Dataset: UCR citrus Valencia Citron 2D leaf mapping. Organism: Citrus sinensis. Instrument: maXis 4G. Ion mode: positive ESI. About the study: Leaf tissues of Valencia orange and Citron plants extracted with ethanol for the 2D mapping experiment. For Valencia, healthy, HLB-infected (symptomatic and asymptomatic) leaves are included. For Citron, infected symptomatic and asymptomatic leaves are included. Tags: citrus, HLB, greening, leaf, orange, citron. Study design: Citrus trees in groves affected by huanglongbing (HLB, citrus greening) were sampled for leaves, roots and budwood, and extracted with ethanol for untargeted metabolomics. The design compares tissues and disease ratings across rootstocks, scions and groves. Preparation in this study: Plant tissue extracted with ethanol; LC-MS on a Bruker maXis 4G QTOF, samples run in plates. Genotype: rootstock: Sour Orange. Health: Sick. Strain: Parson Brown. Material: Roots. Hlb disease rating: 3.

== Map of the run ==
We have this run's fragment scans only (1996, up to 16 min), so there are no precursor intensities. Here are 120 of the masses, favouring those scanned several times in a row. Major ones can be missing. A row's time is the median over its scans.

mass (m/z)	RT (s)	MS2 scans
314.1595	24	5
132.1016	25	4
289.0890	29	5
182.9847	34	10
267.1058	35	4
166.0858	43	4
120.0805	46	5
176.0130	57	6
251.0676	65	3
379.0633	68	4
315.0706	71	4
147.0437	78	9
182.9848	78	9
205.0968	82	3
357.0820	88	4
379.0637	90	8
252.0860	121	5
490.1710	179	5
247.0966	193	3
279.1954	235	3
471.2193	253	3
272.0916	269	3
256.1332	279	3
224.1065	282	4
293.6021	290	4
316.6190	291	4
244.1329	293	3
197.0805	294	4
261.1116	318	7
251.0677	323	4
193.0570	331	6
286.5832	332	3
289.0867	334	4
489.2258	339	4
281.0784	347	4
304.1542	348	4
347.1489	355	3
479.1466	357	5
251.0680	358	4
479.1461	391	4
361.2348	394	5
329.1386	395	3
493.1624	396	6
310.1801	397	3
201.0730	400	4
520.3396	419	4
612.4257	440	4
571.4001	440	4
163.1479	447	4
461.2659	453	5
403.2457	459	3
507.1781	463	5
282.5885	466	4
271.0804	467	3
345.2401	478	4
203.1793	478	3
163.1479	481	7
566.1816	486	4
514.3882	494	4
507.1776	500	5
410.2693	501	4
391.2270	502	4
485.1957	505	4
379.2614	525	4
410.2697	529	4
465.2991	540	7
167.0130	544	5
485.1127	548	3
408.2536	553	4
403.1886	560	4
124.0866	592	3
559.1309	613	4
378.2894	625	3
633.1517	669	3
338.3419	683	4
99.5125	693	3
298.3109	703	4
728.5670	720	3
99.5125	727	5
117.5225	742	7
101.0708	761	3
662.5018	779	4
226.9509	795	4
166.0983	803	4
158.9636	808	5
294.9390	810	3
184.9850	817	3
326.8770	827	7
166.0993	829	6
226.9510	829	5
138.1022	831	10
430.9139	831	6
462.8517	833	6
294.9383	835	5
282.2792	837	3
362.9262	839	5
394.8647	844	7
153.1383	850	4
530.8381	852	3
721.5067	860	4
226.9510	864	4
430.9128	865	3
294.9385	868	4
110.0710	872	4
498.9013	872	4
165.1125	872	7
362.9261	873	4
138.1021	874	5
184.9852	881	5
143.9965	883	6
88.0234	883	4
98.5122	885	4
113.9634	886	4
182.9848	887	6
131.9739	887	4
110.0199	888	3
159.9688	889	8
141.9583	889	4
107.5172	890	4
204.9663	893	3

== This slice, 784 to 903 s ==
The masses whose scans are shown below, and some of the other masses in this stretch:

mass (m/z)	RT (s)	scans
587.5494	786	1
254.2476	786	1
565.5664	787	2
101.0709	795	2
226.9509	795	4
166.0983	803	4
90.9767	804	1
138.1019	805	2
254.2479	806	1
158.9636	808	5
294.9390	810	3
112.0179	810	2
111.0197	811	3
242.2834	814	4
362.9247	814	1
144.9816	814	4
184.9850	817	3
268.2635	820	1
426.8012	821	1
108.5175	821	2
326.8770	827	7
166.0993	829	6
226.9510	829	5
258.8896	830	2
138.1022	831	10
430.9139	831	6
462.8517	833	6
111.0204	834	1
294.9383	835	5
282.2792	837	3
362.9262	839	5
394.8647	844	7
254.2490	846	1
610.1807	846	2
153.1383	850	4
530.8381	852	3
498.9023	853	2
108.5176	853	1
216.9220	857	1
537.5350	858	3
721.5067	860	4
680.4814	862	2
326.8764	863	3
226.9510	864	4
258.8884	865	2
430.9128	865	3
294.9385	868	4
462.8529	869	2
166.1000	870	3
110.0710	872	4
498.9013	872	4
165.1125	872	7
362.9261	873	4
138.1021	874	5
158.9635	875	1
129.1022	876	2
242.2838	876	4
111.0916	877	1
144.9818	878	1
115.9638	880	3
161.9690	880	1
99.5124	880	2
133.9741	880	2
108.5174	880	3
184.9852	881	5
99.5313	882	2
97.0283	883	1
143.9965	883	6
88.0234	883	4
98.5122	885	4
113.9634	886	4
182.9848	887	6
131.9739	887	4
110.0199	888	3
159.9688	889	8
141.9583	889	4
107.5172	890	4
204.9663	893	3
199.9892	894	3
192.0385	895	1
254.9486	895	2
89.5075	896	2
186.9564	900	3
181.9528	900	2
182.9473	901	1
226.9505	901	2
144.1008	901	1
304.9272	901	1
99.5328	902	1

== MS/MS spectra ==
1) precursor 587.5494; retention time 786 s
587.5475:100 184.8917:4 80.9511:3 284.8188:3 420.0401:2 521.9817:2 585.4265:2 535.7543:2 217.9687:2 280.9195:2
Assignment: Composition C36H72N2NaO2+; not identified further. Another ion of the same compound would help confirm this.

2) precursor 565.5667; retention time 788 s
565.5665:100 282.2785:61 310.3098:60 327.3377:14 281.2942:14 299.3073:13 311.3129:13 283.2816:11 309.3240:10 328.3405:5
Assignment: [M+H]+ of C36H72N2O2; probably N-[2-(hexadecanoylamino)ethyl]octadecanamide, CCCCCCCCCCCCCCCCCC(=O)NCCNC(=O)CCCCCCCCCCCCCCC or a near isomer. Estimated probability 0.72.
Fragment ions: m/z 565.5665 C36H73N2O2+ precursor | m/z 327.3377 C20H43N2O+ | m/z 310.3098 C20H40NO+ | m/z 309.3240 C20H41N2+ | m/z 299.3073 C18H39N2O+ | m/z 282.2785 C18H36NO+ | m/z 281.2942 C18H37N2+

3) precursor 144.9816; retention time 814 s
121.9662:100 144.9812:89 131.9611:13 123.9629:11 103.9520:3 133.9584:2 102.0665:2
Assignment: Likely inorganic or metal-containing ion. Estimated probability 0.80.

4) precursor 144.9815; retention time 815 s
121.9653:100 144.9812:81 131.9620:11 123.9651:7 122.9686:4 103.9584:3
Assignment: Likely inorganic or metal-containing ion. Estimated probability 0.80.

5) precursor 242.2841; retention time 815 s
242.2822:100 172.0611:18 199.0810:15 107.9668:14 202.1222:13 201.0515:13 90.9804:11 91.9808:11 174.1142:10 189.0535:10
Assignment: Best ion formula, uncertain: C16H36N+. Much of the strong signal is not assigned to this ion.

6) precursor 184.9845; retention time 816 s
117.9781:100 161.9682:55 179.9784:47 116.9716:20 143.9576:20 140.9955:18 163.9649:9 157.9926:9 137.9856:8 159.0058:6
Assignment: Likely inorganic or metal-containing ion. Estimated probability 0.80.

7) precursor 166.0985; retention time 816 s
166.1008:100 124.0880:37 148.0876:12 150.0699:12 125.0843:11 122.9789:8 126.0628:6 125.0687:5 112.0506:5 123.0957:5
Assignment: Losses from the precursor: H2O to 148.0876, C2H2O to 124.0880.

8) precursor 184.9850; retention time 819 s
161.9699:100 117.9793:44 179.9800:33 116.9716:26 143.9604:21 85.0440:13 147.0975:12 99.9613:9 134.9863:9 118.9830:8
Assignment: Likely inorganic or metal-containing ion. Estimated probability 0.80.

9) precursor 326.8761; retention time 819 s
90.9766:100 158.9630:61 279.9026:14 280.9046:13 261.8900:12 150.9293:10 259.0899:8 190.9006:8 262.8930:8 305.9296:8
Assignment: Likely inorganic or metal-containing ion. A better scan would help confirm this. Estimated probability 0.77.

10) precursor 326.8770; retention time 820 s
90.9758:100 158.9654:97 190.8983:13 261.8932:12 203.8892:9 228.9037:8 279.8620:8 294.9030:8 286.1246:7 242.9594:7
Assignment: Likely inorganic or metal-containing ion. A better scan would help confirm this. Estimated probability 0.72.

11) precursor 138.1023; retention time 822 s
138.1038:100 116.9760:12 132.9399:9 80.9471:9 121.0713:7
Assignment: Best ion formula, uncertain: C7H12N3+.

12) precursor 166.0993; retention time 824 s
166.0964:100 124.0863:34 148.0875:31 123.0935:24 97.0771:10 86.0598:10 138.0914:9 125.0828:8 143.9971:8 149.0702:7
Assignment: Losses from the precursor: H2O to 148.0875, HNCO to 123.0935. By mass alone: 97.0771 C5H9N2+.

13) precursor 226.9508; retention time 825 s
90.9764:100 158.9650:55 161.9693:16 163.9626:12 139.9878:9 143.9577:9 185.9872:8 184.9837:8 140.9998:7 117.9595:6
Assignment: Likely salt cluster ion. Estimated probability 0.80.

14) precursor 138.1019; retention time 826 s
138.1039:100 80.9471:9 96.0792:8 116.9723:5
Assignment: Best ion formula, uncertain: C7H12N3+. A better scan would help confirm this.

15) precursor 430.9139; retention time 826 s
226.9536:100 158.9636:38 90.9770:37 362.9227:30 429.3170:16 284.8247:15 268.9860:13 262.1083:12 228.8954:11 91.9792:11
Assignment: Likely salt cluster ion. A better scan would help confirm this. Estimated probability 0.78.

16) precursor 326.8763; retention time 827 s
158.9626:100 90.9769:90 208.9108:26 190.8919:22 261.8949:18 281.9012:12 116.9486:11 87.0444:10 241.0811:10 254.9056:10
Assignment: Probably not a sample metabolite as such: salt cluster ion, C2H4O4Cl2F3Na3K+. A better scan would help confirm this. Estimated probability 0.95.

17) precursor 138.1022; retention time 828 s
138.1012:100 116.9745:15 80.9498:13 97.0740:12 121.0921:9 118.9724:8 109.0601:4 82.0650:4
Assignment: Composition C7H12N3+; not identified further. A better scan would help confirm this.

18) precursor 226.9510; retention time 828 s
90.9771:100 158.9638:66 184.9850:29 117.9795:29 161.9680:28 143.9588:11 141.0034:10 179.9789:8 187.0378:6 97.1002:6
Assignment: Likely salt cluster ion. Estimated probability 0.80.

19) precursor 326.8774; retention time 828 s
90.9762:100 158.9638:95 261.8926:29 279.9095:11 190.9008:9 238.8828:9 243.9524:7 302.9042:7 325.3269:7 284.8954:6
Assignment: Probably not a sample metabolite as such: salt cluster ion, C2H4O4Cl2F3Na3K+. Estimated probability 0.97.

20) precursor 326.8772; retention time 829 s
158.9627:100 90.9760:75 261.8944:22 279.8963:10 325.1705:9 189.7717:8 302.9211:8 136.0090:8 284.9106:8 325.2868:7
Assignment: Probably not a sample metabolite as such: salt cluster ion, C2H4O4Cl2F3Na3K+. A better scan would help confirm this. Estimated probability 0.95.

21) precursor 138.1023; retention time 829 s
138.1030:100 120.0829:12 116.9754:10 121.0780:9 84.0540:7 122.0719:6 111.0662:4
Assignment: Best ion formula, uncertain: C7H12N3+. A better scan would help confirm this.

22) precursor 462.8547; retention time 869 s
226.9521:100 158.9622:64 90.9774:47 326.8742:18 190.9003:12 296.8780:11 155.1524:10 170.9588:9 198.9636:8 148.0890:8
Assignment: Likely inorganic or metal-containing ion. A better scan would help confirm this. Estimated probability 0.78.

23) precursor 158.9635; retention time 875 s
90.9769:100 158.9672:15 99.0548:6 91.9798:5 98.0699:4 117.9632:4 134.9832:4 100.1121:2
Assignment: Likely salt cluster ion. Estimated probability 0.97.

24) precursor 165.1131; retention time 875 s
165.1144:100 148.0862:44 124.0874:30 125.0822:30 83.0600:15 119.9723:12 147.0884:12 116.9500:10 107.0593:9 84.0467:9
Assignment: Best ion formula, uncertain: C8H13N4+. Estimated probability 0.70.
Fragment ions: m/z 165.1144 C8H13N4+ precursor | m/z 148.0862 C8H10N3+ loss of NH3 | m/z 125.0822 C5H9N4+ loss of C3H4 | m/z 124.0874 C6H10N3+ loss of C2H3N | m/z 107.0593 C6H7N2+ loss of C2H6N2 | m/z 83.0600 C4H7N2+ loss of C4H6N2

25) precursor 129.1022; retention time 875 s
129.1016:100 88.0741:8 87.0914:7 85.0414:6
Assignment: Composition C6H13N2O+; not identified further. A better scan would help confirm this.

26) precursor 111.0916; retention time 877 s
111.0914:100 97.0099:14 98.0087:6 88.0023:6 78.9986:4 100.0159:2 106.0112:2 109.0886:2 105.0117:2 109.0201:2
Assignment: Best ion formula, uncertain: C6H11N2+. A better scan would help confirm this.

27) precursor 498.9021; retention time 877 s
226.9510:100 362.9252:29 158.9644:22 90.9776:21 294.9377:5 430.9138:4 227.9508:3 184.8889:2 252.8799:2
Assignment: Likely salt cluster ion. Estimated probability 0.80.

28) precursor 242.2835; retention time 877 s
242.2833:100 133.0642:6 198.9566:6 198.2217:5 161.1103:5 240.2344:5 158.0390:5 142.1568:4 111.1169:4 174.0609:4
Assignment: Best ion formula, uncertain: C16H36N+. A better scan would help confirm this.

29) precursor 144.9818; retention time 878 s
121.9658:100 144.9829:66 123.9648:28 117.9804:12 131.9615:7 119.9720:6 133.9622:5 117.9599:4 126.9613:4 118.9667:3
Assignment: Likely inorganic or metal-containing ion. Estimated probability 0.80.

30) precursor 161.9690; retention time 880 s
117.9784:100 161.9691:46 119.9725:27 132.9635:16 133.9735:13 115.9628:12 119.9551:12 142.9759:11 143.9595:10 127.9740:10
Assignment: Likely inorganic or metal-containing ion. Estimated probability 0.80.

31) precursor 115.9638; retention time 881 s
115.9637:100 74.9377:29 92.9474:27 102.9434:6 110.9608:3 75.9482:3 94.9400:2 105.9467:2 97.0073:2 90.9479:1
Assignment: Likely inorganic or metal-containing ion. Estimated probability 0.80.

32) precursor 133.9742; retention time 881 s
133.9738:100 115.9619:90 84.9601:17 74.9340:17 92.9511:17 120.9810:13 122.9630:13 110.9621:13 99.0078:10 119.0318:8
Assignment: Likely inorganic or metal-containing ion. A better scan would help confirm this. Estimated probability 0.78.

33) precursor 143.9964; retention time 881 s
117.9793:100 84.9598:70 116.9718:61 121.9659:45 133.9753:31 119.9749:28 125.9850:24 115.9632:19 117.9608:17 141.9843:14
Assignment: Likely inorganic or metal-containing ion. Estimated probability 0.80.

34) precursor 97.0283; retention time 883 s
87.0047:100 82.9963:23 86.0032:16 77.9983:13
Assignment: Best ion formula, uncertain: C5H5O2+. A better scan would help confirm this.

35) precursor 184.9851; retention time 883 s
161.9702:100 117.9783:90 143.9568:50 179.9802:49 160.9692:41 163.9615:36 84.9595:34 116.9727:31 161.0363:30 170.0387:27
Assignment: Likely inorganic or metal-containing ion. A better scan would help confirm this. Estimated probability 0.78.

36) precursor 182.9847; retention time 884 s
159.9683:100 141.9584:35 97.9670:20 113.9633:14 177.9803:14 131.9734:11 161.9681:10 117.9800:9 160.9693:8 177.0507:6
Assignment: Likely inorganic or metal-containing ion. Estimated probability 0.80.

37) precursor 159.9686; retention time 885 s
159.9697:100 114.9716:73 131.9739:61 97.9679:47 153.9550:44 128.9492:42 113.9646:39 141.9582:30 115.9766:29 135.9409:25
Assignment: Likely inorganic or metal-containing ion. Estimated probability 0.80.

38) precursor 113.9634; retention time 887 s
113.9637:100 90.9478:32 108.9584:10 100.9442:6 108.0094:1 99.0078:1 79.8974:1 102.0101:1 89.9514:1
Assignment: Likely inorganic or metal-containing ion. Estimated probability 0.80.

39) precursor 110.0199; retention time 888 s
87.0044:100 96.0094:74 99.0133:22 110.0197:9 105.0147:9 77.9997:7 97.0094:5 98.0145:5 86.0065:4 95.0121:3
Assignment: Likely inorganic or metal-containing ion. Estimated probability 0.81.

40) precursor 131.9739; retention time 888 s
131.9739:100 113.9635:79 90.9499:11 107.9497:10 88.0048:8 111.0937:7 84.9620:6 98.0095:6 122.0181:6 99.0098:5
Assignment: Probably not a sample metabolite as such: iron adduct ion, FeC2H6NO2+. A better scan would help confirm this. Estimated probability 0.95.

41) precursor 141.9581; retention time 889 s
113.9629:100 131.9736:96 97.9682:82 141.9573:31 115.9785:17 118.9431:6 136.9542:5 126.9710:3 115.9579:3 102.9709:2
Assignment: Likely inorganic or metal-containing ion. Estimated probability 0.80.

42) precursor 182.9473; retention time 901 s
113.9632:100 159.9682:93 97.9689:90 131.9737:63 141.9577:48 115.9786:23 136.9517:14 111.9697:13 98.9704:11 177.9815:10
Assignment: Likely inorganic or metal-containing ion. Estimated probability 0.80.

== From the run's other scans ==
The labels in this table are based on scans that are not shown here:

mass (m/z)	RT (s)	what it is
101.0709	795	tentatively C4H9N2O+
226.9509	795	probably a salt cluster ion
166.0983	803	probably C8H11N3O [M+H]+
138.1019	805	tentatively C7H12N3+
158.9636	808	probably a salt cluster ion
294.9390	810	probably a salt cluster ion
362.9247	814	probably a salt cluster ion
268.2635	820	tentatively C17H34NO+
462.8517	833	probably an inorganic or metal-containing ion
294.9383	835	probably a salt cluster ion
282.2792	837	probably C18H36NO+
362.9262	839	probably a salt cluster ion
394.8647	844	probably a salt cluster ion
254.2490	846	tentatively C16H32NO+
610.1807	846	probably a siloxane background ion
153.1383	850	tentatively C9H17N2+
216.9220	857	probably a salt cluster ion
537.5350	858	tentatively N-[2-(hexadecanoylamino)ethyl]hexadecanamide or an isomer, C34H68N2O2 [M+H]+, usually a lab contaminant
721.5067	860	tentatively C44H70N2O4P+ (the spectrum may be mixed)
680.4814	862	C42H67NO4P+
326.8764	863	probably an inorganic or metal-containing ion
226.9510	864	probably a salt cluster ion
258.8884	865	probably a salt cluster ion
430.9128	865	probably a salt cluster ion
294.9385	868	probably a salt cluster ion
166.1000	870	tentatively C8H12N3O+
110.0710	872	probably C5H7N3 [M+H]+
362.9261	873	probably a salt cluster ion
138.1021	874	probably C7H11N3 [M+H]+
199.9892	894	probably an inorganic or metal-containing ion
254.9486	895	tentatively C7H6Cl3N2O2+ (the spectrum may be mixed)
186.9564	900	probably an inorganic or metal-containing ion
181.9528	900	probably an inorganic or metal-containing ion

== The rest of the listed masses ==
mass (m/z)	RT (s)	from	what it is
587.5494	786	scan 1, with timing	probably [M+Na]+ of the molecule that gives 565.5664 (likely N-[2-(hexadecanoylamino)ethyl]octadecanamide or an isomer), usually a lab contaminant
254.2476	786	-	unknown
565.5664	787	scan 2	likely N-[2-(hexadecanoylamino)ethyl]octadecanamide or an isomer, C36H72N2O2 [M+H]+, usually a lab contaminant
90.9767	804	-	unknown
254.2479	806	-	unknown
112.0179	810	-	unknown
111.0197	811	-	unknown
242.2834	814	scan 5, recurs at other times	tentatively C16H36N+ (the spectrum may be mixed) (perhaps background, or a peak's tail)
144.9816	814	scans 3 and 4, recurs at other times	probably an inorganic or metal-containing ion (perhaps background, or a peak's tail)
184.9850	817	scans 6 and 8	probably an inorganic or metal-containing ion
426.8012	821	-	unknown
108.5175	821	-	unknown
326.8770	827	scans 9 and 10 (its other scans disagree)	probably an inorganic or metal-containing ion
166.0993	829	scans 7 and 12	unknown
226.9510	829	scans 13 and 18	probably a salt cluster ion
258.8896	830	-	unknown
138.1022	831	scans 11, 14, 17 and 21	tentatively C7H12N3+
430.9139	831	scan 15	probably a salt cluster ion
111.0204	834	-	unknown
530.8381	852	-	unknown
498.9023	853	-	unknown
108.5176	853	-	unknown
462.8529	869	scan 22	probably an inorganic or metal-containing ion
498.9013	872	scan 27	probably a salt cluster ion
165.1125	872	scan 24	tentatively C8H13N4+
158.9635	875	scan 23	probably a salt cluster ion
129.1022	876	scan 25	probably C6H13N2O+
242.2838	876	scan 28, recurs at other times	tentatively C16H36N+ (perhaps background, or a peak's tail)
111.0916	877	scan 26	tentatively C6H11N2+
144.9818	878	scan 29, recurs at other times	probably an inorganic or metal-containing ion (perhaps background, or a peak's tail)
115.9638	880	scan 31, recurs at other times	probably an inorganic or metal-containing ion (perhaps background, or a peak's tail)
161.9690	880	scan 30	probably an inorganic or metal-containing ion
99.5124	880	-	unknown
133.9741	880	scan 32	probably an inorganic or metal-containing ion
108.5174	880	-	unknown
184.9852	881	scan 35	probably an inorganic or metal-containing ion
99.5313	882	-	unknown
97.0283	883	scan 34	tentatively C5H5O2+
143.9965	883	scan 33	probably an inorganic or metal-containing ion
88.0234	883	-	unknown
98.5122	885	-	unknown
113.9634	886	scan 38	probably an inorganic or metal-containing ion
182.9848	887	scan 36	probably an inorganic or metal-containing ion
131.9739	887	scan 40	probably an iron adduct ion
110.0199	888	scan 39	probably an inorganic or metal-containing ion
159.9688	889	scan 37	probably an inorganic or metal-containing ion
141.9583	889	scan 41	probably an inorganic or metal-containing ion
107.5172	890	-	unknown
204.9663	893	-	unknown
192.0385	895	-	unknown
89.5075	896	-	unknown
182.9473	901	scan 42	probably an inorganic or metal-containing ion
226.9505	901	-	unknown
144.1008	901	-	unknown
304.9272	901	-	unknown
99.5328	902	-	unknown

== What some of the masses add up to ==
- At 787 s, 2 masses probably come from one molecule, likely N-[2-(hexadecanoylamino)ethyl]octadecanamide or an isomer (C36H72N2O2), usually a lab contaminant: 565.5664 [M+H]+ and 587.5494 [M+Na]+.